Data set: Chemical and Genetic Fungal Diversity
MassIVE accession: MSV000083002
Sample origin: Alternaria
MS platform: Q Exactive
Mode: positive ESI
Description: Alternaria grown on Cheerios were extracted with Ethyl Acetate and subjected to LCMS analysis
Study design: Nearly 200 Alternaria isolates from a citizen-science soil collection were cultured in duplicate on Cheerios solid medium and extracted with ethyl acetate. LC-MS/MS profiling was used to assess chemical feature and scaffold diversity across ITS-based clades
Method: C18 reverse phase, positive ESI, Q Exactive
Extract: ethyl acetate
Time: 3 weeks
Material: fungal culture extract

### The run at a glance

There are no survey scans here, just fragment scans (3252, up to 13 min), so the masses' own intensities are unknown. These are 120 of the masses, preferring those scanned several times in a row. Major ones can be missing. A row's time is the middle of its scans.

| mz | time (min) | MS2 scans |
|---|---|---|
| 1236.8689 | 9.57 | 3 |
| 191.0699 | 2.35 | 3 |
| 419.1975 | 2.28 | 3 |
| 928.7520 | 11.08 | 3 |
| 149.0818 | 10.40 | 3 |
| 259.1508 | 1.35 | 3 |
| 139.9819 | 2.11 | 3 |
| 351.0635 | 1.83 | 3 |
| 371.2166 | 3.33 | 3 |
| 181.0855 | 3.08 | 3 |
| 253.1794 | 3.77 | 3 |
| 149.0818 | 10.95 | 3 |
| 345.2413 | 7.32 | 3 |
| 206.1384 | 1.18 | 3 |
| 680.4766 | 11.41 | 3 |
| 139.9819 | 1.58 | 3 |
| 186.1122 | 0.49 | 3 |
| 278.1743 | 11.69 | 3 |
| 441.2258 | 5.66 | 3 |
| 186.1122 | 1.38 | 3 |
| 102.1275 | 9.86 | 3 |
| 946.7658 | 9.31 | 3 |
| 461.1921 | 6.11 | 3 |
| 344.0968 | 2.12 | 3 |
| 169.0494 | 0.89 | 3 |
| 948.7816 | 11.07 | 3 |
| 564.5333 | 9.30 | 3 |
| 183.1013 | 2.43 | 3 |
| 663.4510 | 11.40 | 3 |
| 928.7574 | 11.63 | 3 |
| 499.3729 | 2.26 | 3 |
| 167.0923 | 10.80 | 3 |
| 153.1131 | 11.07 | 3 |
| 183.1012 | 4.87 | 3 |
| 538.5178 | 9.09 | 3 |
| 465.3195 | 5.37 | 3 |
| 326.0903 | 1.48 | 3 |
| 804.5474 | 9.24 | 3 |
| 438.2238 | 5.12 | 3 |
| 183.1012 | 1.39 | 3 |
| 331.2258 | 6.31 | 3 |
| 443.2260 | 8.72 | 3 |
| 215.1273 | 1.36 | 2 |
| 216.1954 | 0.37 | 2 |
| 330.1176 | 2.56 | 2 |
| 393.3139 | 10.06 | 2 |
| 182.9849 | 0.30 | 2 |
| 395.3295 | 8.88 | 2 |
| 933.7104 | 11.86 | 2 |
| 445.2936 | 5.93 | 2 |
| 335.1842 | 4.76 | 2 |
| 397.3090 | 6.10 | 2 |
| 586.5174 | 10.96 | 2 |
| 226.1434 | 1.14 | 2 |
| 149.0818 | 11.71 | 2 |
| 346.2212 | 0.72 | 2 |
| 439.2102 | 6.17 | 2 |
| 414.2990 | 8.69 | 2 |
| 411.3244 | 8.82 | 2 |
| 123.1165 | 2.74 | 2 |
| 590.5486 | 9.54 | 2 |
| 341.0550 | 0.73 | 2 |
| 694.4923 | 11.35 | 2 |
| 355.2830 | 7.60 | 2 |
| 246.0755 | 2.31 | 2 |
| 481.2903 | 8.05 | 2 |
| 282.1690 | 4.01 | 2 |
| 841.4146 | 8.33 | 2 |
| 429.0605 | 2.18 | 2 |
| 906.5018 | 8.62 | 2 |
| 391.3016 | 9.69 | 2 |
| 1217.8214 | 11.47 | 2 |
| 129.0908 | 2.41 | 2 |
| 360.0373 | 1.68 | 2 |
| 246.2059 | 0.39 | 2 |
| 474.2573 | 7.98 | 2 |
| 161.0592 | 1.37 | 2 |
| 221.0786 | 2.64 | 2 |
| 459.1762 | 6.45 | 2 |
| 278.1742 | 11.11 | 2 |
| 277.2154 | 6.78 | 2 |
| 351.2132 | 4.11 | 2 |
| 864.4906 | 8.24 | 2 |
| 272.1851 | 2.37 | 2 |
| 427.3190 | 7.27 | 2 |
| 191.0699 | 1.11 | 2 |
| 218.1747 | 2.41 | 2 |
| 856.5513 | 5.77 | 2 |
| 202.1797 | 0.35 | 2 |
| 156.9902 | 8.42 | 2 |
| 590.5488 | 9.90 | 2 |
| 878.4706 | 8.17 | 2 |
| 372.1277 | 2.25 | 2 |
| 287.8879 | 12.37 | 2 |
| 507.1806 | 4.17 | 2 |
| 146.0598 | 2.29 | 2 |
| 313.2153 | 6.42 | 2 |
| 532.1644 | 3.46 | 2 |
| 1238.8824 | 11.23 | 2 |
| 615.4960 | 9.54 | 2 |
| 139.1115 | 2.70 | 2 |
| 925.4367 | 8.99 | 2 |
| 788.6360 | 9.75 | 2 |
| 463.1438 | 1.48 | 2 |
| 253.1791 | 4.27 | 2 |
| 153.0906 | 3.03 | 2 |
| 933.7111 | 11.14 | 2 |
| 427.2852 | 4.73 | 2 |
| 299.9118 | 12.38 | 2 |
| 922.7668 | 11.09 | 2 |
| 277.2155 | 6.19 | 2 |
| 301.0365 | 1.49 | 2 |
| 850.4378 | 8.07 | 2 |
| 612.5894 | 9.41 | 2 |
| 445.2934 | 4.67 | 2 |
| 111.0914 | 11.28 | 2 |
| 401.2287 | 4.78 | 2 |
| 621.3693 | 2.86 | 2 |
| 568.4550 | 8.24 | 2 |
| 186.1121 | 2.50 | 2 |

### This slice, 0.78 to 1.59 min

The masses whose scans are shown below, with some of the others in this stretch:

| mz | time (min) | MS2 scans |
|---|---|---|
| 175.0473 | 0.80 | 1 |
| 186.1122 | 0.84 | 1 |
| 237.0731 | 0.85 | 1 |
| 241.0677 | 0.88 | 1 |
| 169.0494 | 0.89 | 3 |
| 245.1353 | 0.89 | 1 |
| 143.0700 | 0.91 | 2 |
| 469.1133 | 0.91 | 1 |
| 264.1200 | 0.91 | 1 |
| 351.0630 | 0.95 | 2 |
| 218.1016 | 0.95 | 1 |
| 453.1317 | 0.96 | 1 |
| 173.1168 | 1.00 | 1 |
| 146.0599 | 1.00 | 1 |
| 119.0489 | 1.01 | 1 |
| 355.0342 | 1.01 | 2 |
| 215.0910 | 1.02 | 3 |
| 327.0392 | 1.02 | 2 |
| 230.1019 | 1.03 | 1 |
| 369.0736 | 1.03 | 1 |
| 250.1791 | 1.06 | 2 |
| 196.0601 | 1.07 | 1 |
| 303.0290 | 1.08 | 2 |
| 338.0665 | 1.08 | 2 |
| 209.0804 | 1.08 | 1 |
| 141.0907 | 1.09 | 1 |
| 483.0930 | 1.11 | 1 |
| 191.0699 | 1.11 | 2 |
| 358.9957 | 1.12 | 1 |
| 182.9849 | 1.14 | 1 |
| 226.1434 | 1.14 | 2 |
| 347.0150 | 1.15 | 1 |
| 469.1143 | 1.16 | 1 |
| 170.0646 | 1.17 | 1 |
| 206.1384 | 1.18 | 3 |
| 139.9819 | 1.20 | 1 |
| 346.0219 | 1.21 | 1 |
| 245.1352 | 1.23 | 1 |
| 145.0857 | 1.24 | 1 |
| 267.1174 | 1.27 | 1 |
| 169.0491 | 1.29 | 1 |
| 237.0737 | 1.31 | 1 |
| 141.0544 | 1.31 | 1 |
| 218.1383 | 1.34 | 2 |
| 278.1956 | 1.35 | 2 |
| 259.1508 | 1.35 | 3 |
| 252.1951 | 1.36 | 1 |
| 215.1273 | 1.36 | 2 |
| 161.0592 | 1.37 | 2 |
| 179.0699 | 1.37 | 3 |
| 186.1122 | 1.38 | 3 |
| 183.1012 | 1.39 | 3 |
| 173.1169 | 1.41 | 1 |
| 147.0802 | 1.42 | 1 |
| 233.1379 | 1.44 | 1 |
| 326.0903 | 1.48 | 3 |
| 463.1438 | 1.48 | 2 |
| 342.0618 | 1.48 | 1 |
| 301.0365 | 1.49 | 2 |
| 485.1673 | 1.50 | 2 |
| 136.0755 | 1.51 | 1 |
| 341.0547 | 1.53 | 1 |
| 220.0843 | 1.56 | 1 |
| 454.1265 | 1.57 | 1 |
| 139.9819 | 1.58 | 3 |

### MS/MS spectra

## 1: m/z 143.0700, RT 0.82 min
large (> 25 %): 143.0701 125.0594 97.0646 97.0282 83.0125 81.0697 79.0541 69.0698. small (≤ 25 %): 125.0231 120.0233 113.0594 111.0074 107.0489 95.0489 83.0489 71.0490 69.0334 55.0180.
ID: Likely formula C7H10O3 ([M+H]+, ion C7H11O3+). Confidence 0.84.
Peak assignments: 143.0701 precursor; 125.0594 C7H9O2+ (loss of H2O); 113.0594 C6H9O2+ (loss of CH2O); 107.0489 C7H7O+ (loss of 2 H2O); 97.0646 C6H9O+ (loss of CH2O2); 97.0282 C5H5O2+ (loss of C2H6O); 95.0489 C6H7O+ (loss of CH4O2); 83.0489 C5H7O+ (loss of C2H4O2); 83.0125 C4H3O2+ (loss of C3H8O); 81.0697 C6H9+ (loss of CH2O3); 79.0541 C6H7+ (loss of CH2O2 + H2O); 71.0490 C4H7O+ (loss of C3H4O2); 69.0698 C5H9+ (loss of C2H2O3); 69.0334 C4H5O+ (loss of C3H6O2); 55.0180 C3H3O+ (loss of C4H8O2)

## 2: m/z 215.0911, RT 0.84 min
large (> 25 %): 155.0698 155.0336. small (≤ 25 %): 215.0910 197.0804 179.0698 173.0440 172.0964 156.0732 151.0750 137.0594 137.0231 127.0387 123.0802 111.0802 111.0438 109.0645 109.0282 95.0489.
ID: Likely formula C10H14O5 ([M+H]+, ion C10H15O5+). Confidence 0.94.
Peak assignments: 215.0910 precursor; 197.0804 C10H13O4+ (loss of H2O); 179.0698 C10H11O3+ (loss of 2 H2O); 173.0440 C7H9O5+ (loss of C3H6); 155.0698 C8H11O3+ (loss of C2H4O2); 155.0336 C7H7O4+ (loss of C3H8O); 151.0750 C9H11O2+ (loss of CH2O2 + H2O); 137.0594 C8H9O2+ (loss of C2H6O3); 137.0231 C7H5O3+; 123.0802 C8H11O+ (loss of C2H4O4); 109.0282 C6H5O2+; 95.0489 C6H7O+

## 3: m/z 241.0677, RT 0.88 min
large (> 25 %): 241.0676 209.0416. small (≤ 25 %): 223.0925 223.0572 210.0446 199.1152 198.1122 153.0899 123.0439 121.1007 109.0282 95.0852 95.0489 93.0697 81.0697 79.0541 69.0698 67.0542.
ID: Likely formula C9H14O6 ([M+Na]+, ion C9H14NaO6+). Confidence 0.93.
Peak assignments: 241.0676 precursor; 209.0416 C8H10NaO5+ (loss of CH4O); 123.0439 C7H7O2+; 95.0852 C7H11+; 79.0541 C6H7+; 69.0698 C5H9+

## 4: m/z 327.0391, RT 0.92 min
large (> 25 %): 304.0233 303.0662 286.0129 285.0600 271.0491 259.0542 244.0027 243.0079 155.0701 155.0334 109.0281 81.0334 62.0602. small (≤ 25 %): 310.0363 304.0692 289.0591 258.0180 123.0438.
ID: Low-mass fragments fit 155.0701 C8H11O3+, 123.0438 C7H7O2+, 109.0281 C6H5O2+, 81.0334 C5H5O+, 62.0602 C2H8NO+.

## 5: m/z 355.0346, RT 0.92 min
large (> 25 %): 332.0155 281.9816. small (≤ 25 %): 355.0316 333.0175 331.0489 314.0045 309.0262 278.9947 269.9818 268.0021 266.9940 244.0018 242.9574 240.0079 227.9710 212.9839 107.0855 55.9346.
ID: Reads as metal adduct ion. Confidence 0.53.

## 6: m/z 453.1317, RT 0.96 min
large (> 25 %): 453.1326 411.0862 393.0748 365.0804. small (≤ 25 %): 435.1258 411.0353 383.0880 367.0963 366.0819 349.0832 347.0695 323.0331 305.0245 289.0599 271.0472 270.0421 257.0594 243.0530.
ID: Losses from the precursor: C3H6 to 411.0862.

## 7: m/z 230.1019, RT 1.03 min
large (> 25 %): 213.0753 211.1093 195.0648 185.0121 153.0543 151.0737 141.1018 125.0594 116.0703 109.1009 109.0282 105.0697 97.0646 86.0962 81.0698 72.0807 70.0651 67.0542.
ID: Best ion formula, uncertain: C10H16NO5+. Confidence 0.83.
Peak assignments: 213.0753 C10H13O5+ (loss of NH3); 195.0648 C10H11O4+ (loss of H2O + NH3); 153.0543 C8H9O3+ (loss of C2H7NO2); 125.0594 C7H9O2+; 116.0703 C5H10NO2+; 109.1009 C8H13+; 109.0282 C6H5O2+; 105.0697 C8H9+; 97.0646 C6H9O+; 86.0962 C5H12N+; 81.0698 C6H9+; 72.0807 C4H10N+; 70.0651 C4H8N+; 67.0542 C5H7+

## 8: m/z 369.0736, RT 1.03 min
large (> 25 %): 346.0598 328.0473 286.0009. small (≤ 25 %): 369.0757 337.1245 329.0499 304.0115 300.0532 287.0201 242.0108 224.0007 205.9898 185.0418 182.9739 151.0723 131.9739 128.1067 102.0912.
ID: Low-mass fragments fit 128.1067 C7H14NO+, 102.0912 C5H12NO+.

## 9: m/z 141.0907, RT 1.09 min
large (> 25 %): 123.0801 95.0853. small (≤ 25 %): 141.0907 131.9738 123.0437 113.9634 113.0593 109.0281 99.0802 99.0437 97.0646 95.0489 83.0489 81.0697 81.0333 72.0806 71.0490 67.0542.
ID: The ion is C8H13O2+. Confidence 1.00.
Peak assignments: 141.0907 precursor; 123.0801 C8H11O+ (loss of H2O); 113.0593 C6H9O2+ (loss of C2H4); 99.0802 C6H11O+ (loss of C2H2O); 99.0437 C5H7O2+ (loss of C3H6); 97.0646 C6H9O+ (loss of C2H4O); 95.0853 C7H11+ (loss of CH2O2); 95.0489 C6H7O+ (loss of C2H6O); 83.0489 C5H7O+ (loss of C3H6O); 81.0697 C6H9+ (loss of C2H4O2); 81.0333 C5H5O+ (loss of C3H8O); 71.0490 C4H7O+ (loss of C4H6O); 67.0542 C5H7+ (loss of C3H6O2)

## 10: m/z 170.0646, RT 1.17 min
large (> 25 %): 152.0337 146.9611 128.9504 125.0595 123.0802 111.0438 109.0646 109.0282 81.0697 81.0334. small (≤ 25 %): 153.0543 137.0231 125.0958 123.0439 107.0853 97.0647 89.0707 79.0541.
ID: Low-mass fragments fit 123.0802 C8H11O+, 109.0646 C7H9O+, 107.0853 C8H11+, 97.0647 C6H9O+, 81.0697 C6H9+, 81.0334 C5H5O+, 79.0541 C6H7+.

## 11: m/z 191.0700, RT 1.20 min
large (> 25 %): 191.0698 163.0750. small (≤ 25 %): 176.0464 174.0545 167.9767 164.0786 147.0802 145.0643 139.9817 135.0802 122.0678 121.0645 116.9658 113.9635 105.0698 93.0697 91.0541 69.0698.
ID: The ion is C11H11O3+. Confidence 1.00.
Peak assignments: 191.0698 precursor; 163.0750 C10H11O2+ (loss of CO); 135.0802 C9H11O+ (loss of C2O2); 121.0645 C8H9O+ (loss of C3H2O2)

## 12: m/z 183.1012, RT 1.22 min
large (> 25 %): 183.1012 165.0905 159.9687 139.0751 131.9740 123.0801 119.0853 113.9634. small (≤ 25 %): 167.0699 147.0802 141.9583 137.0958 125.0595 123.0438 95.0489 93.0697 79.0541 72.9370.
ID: Likely formula C10H14O3 ([M+H]+, ion C10H15O3+). Confidence 0.78.
Peak assignments: 183.1012 precursor; 167.0699 C9H11O3+ (loss of CH4); 165.0905 C10H13O2+ (loss of H2O); 147.0802 C10H11O+ (loss of 2 H2O); 139.0751 C8H11O2+ (loss of C2H4O); 137.0958 C9H13O+ (loss of CH2O2); 125.0595 C7H9O2+ (loss of C3H6O); 123.0801 C8H11O+ (loss of C2H4O2); 123.0438 C7H7O2+ (loss of C3H8O); 119.0853 C9H11+ (loss of CH2O2 + H2O); 95.0489 C6H7O+ (loss of C4H8O2); 93.0697 C7H9+ (loss of C3H6O3); 79.0541 C6H7+

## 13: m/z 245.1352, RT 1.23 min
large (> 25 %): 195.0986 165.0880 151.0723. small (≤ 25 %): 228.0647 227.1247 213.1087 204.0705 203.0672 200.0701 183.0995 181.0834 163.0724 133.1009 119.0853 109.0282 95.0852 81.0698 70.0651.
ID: Best ion formula, uncertain: C8H17N6O3+. Confidence 0.70.
Peak assignments: 227.1247 C8H15N6O2+ (loss of H2O); 195.0986 C7H11N6O+; 181.0834 C6H9N6O+; 165.0880 C6H9N6+; 163.0724 C6H7N6+

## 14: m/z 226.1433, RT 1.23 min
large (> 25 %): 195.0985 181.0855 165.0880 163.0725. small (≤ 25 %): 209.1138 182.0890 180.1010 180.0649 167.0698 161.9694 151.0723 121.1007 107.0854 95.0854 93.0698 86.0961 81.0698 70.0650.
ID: Best ion formula, uncertain: C12H20NO3+. Some main peaks are unassigned, so the spectrum may be mixed.

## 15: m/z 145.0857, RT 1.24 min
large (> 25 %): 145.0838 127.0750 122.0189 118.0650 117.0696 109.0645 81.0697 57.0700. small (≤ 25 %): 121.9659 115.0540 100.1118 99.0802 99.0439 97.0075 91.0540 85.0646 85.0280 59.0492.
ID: Likely formula C7H12O3 ([M+H]+, ion C7H13O3+). Confidence 0.87.
Peak assignments: 145.0838 precursor; 127.0750 C7H11O2+ (loss of H2O); 109.0645 C7H9O+ (loss of 2 H2O); 99.0802 C6H11O+ (loss of CH2O2); 99.0439 C5H7O2+ (loss of C2H6O); 91.0540 C7H7+ (loss of 3 H2O); 85.0646 C5H9O+ (loss of C2H4O2); 85.0280 C4H5O2+ (loss of C3H8O); 81.0697 C6H9+ (loss of CH2O2 + H2O); 59.0492 C3H7O+ (loss of C4H6O2); 57.0700 C4H9+ (loss of C3H4O3)

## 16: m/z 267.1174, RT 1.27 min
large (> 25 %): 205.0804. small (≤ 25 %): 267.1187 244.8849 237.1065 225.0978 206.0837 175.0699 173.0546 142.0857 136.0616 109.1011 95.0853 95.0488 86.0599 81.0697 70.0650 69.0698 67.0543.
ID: Likely formula C8H16N6O3 ([M+Na]+, ion C8H16N6NaO3+). Confidence 0.77.
Structure candidates for C8H16N6O3 [M+Na]+, most likely first: COCN(COC)c1nc(N)nc(NCO)n1 47%; COCNc1nc(NCO)nc(NCOC)n1 10%; COCNc1nc(N)nc(N(CO)COC)n1 5%; other 38%
Peak assignments: 267.1187 precursor; 237.1065 C7H14N6NaO2+ (loss of CH2O); 205.0804 C6H10N6NaO+ (loss of C2H6O2)

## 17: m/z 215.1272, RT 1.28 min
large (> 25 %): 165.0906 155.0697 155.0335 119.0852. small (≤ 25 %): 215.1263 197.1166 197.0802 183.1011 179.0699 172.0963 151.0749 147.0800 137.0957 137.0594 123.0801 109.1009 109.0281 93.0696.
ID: Likely formula C11H18O4 ([M+H]+, ion C11H19O4+). Confidence 0.94.
Peak assignments: 215.1263 precursor; 197.1166 C11H17O3+ (loss of H2O); 183.1011 C10H15O3+ (loss of CH4O); 165.0906 C10H13O2+; 155.0697 C8H11O3+ (loss of C3H8O); 151.0749 C9H11O2+; 147.0800 C10H11O+; 137.0957 C9H13O+ (loss of C2H6O3); 137.0594 C8H9O2+; 123.0801 C8H11O+ (loss of C3H8O3); 119.0852 C9H11+; 109.1009 C8H13+; 109.0281 C6H5O2+; 93.0696 C7H9+

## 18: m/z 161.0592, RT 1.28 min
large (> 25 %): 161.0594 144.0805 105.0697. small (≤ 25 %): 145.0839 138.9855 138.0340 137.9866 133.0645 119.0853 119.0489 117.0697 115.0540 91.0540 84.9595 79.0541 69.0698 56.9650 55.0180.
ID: The ion is C10H9O2+. Some main peaks are unassigned, so the spectrum may be mixed.

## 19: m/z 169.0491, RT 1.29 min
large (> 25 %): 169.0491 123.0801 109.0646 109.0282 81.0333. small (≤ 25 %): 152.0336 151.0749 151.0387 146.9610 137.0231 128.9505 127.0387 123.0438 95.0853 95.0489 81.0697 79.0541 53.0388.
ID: The ion is C8H9O4+. Confidence 1.00.
Peak assignments: 169.0491 precursor; 151.0387 C8H7O3+ (loss of H2O); 137.0231 C7H5O3+ (loss of CH4O); 127.0387 C6H7O3+ (loss of C2H2O); 123.0438 C7H7O2+ (loss of CH2O2); 109.0282 C6H5O2+ (loss of C2H4O2); 95.0489 C6H7O+ (loss of C2H2O3); 81.0697 C6H9+ (loss of C2O4); 81.0333 C5H5O+ (loss of C3H4O3); 79.0541 C6H7+ (loss of C2H2O4); 53.0388 C4H5+

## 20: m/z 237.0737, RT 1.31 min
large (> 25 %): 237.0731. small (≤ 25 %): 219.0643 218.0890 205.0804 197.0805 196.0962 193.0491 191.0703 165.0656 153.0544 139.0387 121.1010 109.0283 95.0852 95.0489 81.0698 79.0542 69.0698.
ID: Best ion formula, uncertain: C10H14NaO5+. This scan alone may not settle the call. Confidence 0.80.
Peak assignments: 237.0731 precursor; 197.0805 C10H13O4+ (loss of HNaO); 153.0544 C8H9O3+ (loss of C2H5NaO2); 139.0387 C7H7O3+ (loss of C3H7NaO2); 109.0283 C6H5O2+; 95.0852 C7H11+; 95.0489 C6H7O+; 81.0698 C6H9+; 79.0542 C6H7+; 69.0698 C5H9+

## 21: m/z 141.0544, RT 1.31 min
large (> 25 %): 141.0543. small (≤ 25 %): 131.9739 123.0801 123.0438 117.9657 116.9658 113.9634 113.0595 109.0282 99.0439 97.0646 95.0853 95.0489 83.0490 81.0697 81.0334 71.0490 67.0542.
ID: Likely formula C7H8O3 ([M+H]+, ion C7H9O3+). Confidence 0.74.
Peak assignments: 141.0543 precursor; 123.0438 C7H7O2+ (loss of H2O); 113.0595 C6H9O2+ (loss of CO); 109.0282 C6H5O2+ (loss of CH4O); 99.0439 C5H7O2+ (loss of C2H2O); 97.0646 C6H9O+ (loss of CO2); 95.0489 C6H7O+ (loss of CH2O2); 83.0490 C5H7O+ (loss of C2H2O2); 81.0334 C5H5O+ (loss of C2H4O2); 71.0490 C4H7O+ (loss of C3H2O2); 67.0542 C5H7+ (loss of C2H2O3)

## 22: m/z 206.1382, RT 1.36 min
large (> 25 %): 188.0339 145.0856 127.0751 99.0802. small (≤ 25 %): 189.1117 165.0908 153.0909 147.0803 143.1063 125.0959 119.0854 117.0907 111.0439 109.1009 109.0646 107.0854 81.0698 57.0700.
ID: Likely formula C9H16O4 ([M+NH4]+, ion C9H20NO4+). Confidence 0.84.
Peak assignments: 189.1117 C9H17O4+ (loss of NH3); 153.0909 C9H13O2+ (loss of 2 H2O + NH3); 145.0856 C7H13O3+ (loss of C2H7NO); 143.1063 C8H15O2+ (loss of CH5NO2); 127.0751 C7H11O2+; 125.0959 C8H13O+; 117.0907 C6H13O2+ (loss of C3H7NO2); 111.0439 C6H7O2+; 109.1009 C8H13+; 109.0646 C7H9O+; 107.0854 C8H11+; 99.0802 C6H11O+; 81.0698 C6H9+; 57.0700 C4H9+

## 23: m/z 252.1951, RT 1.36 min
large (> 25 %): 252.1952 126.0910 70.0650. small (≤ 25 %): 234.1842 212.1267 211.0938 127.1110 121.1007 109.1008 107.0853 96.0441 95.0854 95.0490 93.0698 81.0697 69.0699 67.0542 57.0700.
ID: The ion is C15H26NO2+. Confidence 1.00.
Peak assignments: 252.1952 precursor; 234.1842 C15H24NO+ (loss of H2O); 127.1110 C8H15O+; 126.0910 C7H12NO+; 109.1008 C8H13+; 96.0441 C5H6NO+; 95.0854 C7H11+; 93.0698 C7H9+; 81.0697 C6H9+; 70.0650 C4H8N+; 57.0700 C4H9+

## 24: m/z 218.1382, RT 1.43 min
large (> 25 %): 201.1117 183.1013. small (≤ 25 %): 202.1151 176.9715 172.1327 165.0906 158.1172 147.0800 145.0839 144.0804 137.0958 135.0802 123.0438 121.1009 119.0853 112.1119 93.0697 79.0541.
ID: The ion is C10H20NO4+. Confidence 1.00.
Peak assignments: 201.1117 C10H17O4+ (loss of NH3); 183.1013 C10H15O3+ (loss of H2O + NH3); 172.1327 C9H18NO2+ (loss of CH2O2); 165.0906 C10H13O2+ (loss of 2 H2O + NH3); 158.1172 C8H16NO2+ (loss of C2H4O2); 147.0800 C10H11O+; 137.0958 C9H13O+; 135.0802 C9H11O+; 123.0438 C7H7O2+; 119.0853 C9H11+; 112.1119 C7H14N+; 93.0697 C7H9+; 79.0541 C6H7+

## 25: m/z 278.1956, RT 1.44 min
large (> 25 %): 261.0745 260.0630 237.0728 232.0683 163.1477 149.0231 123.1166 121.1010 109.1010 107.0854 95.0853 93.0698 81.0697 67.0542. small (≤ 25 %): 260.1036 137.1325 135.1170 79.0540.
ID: Best ion formula, uncertain: C13H28NO5+. This spectrum alone may not be enough to confirm it. Confidence 0.71.
Peak assignments: 163.1477 C12H19+; 137.1325 C10H17+; 135.1170 C10H15+; 123.1166 C9H15+; 109.1010 C8H13+; 107.0854 C8H11+; 95.0853 C7H11+; 93.0698 C7H9+; 81.0697 C6H9+; 79.0540 C6H7+; 67.0542 C5H7+

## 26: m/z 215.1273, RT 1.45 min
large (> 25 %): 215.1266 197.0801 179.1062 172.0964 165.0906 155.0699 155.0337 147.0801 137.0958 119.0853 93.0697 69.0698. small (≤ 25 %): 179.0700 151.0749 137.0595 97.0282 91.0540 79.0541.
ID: Likely formula C11H18O4 ([M+H]+, ion C11H19O4+). Confidence 0.93.
Peak assignments: 215.1266 precursor; 179.1062 C11H15O2+ (loss of 2 H2O); 165.0906 C10H13O2+; 155.0699 C8H11O3+ (loss of C3H8O); 151.0749 C9H11O2+; 147.0801 C10H11O+; 137.0958 C9H13O+ (loss of C2H6O3); 137.0595 C8H9O2+; 119.0853 C9H11+; 97.0282 C5H5O2+; 93.0697 C7H9+; 91.0540 C7H7+; 79.0541 C6H7+; 69.0698 C5H9+

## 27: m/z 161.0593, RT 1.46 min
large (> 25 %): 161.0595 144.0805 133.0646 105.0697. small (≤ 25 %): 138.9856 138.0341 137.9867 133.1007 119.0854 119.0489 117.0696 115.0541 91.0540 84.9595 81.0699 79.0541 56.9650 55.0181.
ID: The ion is C10H9O2+. Possibly formed in the source. Confidence 1.00.
Peak assignments: 161.0595 precursor; 133.0646 C9H9O+ (loss of CO); 119.0489 C8H7O+ (loss of C2H2O); 117.0696 C9H9+ (loss of CO2); 115.0541 C9H7+ (loss of CH2O2); 105.0697 C8H9+ (loss of C2O2); 91.0540 C7H7+ (loss of C3H2O2); 79.0541 C6H7+ (loss of C4H2O2); 55.0181 C3H3O+

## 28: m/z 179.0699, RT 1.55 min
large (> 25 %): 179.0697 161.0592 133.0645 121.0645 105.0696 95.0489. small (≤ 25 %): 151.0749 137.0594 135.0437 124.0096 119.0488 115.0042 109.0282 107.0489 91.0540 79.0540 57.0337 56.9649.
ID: The ion is C10H11O3+. Confidence 1.00.
Peak assignments: 179.0697 precursor; 161.0592 C10H9O2+ (loss of H2O); 151.0749 C9H11O2+ (loss of CO); 137.0594 C8H9O2+ (loss of C2H2O); 135.0437 C8H7O2+ (loss of C2H4O); 133.0645 C9H9O+ (loss of CH2O2); 121.0645 C8H9O+ (loss of C2H2O2); 119.0488 C8H7O+ (loss of C2H4O2); 109.0282 C6H5O2+ (loss of C4H6O); 107.0489 C7H7O+ (loss of C3H4O2); 105.0696 C8H9+ (loss of C2H2O3); 95.0489 C6H7O+ (loss of C4H4O2); 91.0540 C7H7+ (loss of C3H4O3); 79.0540 C6H7+; 57.0337 C3H5O+

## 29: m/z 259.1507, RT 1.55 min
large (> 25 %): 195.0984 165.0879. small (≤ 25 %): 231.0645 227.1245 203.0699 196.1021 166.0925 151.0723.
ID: Likely formula C9H18N6O3 ([M+H]+, ion C9H19N6O3+). Confidence 0.97. Class: Triazines.
Structure candidates for C9H18N6O3 [M+H]+, most likely first: COCNc1nc(NCOC)nc(NCOC)n1 45%; COCNc1nc(N)nc(N(COC)COC)n1 24%; other 31%
Peak assignments: 227.1245 C8H15N6O2+ (loss of CH4O); 195.0984 C7H11N6O+; 165.0879 C6H9N6+

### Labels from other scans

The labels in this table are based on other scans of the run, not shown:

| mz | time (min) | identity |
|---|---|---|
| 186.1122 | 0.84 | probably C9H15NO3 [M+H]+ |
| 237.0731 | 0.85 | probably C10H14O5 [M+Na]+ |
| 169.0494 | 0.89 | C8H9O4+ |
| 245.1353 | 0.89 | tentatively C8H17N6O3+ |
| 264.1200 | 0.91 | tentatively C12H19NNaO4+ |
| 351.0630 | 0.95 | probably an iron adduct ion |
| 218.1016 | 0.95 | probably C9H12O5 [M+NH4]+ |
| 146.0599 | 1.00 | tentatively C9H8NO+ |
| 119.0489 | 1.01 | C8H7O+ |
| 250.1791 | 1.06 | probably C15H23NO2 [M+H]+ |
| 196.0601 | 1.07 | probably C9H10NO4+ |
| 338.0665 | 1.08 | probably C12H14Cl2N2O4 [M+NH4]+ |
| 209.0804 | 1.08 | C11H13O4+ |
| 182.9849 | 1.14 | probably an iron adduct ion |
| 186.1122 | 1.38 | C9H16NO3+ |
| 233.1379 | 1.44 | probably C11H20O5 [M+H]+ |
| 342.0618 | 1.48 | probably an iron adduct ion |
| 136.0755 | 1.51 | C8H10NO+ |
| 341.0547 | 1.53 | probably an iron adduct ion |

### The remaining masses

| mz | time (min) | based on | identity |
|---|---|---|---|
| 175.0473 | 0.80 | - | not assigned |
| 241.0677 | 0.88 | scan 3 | probably C9H14O6 [M+Na]+ |
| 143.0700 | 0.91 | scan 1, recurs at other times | probably C7H10O3 [M+H]+ (perhaps background, or a peak's tail) |
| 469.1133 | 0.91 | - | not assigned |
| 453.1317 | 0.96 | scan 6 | not assigned |
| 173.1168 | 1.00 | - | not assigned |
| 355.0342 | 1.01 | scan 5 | probably a metal adduct ion |
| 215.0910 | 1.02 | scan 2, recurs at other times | probably C10H14O5 [M+H]+ (perhaps background, or a peak's tail) |
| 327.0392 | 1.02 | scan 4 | not assigned |
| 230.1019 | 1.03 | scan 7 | tentatively C10H16NO5+ |
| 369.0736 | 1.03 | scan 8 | not assigned |
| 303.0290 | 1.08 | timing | probably [M+H-H2O]+ of the molecule that gives 338.0665 (C12H14Cl2N2O4) |
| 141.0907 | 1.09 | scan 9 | C8H13O2+ |
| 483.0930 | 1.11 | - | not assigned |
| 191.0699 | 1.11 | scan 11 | C11H11O3+ |
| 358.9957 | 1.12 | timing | probably [M+K]+ of the molecule that gives 338.0665 (C12H14Cl2N2O4) |
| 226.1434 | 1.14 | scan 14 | tentatively C12H20NO3+ (the spectrum may be mixed) |
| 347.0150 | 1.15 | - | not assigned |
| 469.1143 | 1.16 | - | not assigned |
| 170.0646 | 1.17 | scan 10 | not assigned |
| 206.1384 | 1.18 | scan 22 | probably C9H16O4 [M+NH4]+ |
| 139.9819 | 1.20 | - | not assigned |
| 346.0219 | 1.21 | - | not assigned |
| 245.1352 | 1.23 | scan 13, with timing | probably [M+H]+ of the molecule that gives 267.1174 (C8H16N6O3) |
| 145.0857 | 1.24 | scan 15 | probably C7H12O3 [M+H]+ |
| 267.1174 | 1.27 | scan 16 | probably C8H16N6O3 [M+Na]+ |
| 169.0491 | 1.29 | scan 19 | C8H9O4+ |
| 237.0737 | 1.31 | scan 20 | tentatively C10H14NaO5+ |
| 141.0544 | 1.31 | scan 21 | probably C7H8O3 [M+H]+ |
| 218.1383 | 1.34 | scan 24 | C10H20NO4+ |
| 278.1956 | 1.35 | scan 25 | tentatively C13H28NO5+ |
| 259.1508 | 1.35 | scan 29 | probably C9H18N6O3 [M+H]+ |
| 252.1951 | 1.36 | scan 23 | C15H26NO2+ |
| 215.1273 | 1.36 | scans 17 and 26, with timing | probably [M+H-H2O]+ of the molecule that gives 233.1379 (C11H20O5) |
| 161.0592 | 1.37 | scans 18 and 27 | probably C10H9O2+ (the spectrum may be mixed) |
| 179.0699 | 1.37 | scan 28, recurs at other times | C10H11O3+ (perhaps background, or a peak's tail) |
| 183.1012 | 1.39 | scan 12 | probably C10H14O3 [M+H]+ |
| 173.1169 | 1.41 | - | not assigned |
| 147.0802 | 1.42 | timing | probably [M+H-2H2O]+ of the molecule that gives 183.1012 (C10H14O3) |
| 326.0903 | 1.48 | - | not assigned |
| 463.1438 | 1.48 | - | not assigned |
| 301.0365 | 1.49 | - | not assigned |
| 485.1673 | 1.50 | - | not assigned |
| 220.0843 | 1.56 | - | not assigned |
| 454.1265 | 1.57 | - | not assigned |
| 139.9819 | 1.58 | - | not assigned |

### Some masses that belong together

- At 1.08 min, 3 masses probably come from one molecule, C12H14Cl2N2O4: 338.0665 [M+NH4]+, 358.9957 [M+K]+ and 303.0290 [M+H-H2O]+.
- At 1.27 min, 2 masses probably come from one molecule, C8H16N6O3: 267.1174 [M+Na]+ and 245.1352 [M+H]+.
- At 1.39 min, 2 masses probably come from one molecule, C10H14O3: 183.1012 [M+H]+ and 147.0802 [M+H-2H2O]+.
- At 1.44 min, 2 masses probably come from one molecule, C11H20O5: 233.1379 [M+H]+ and 215.1273 [M+H-H2O]+.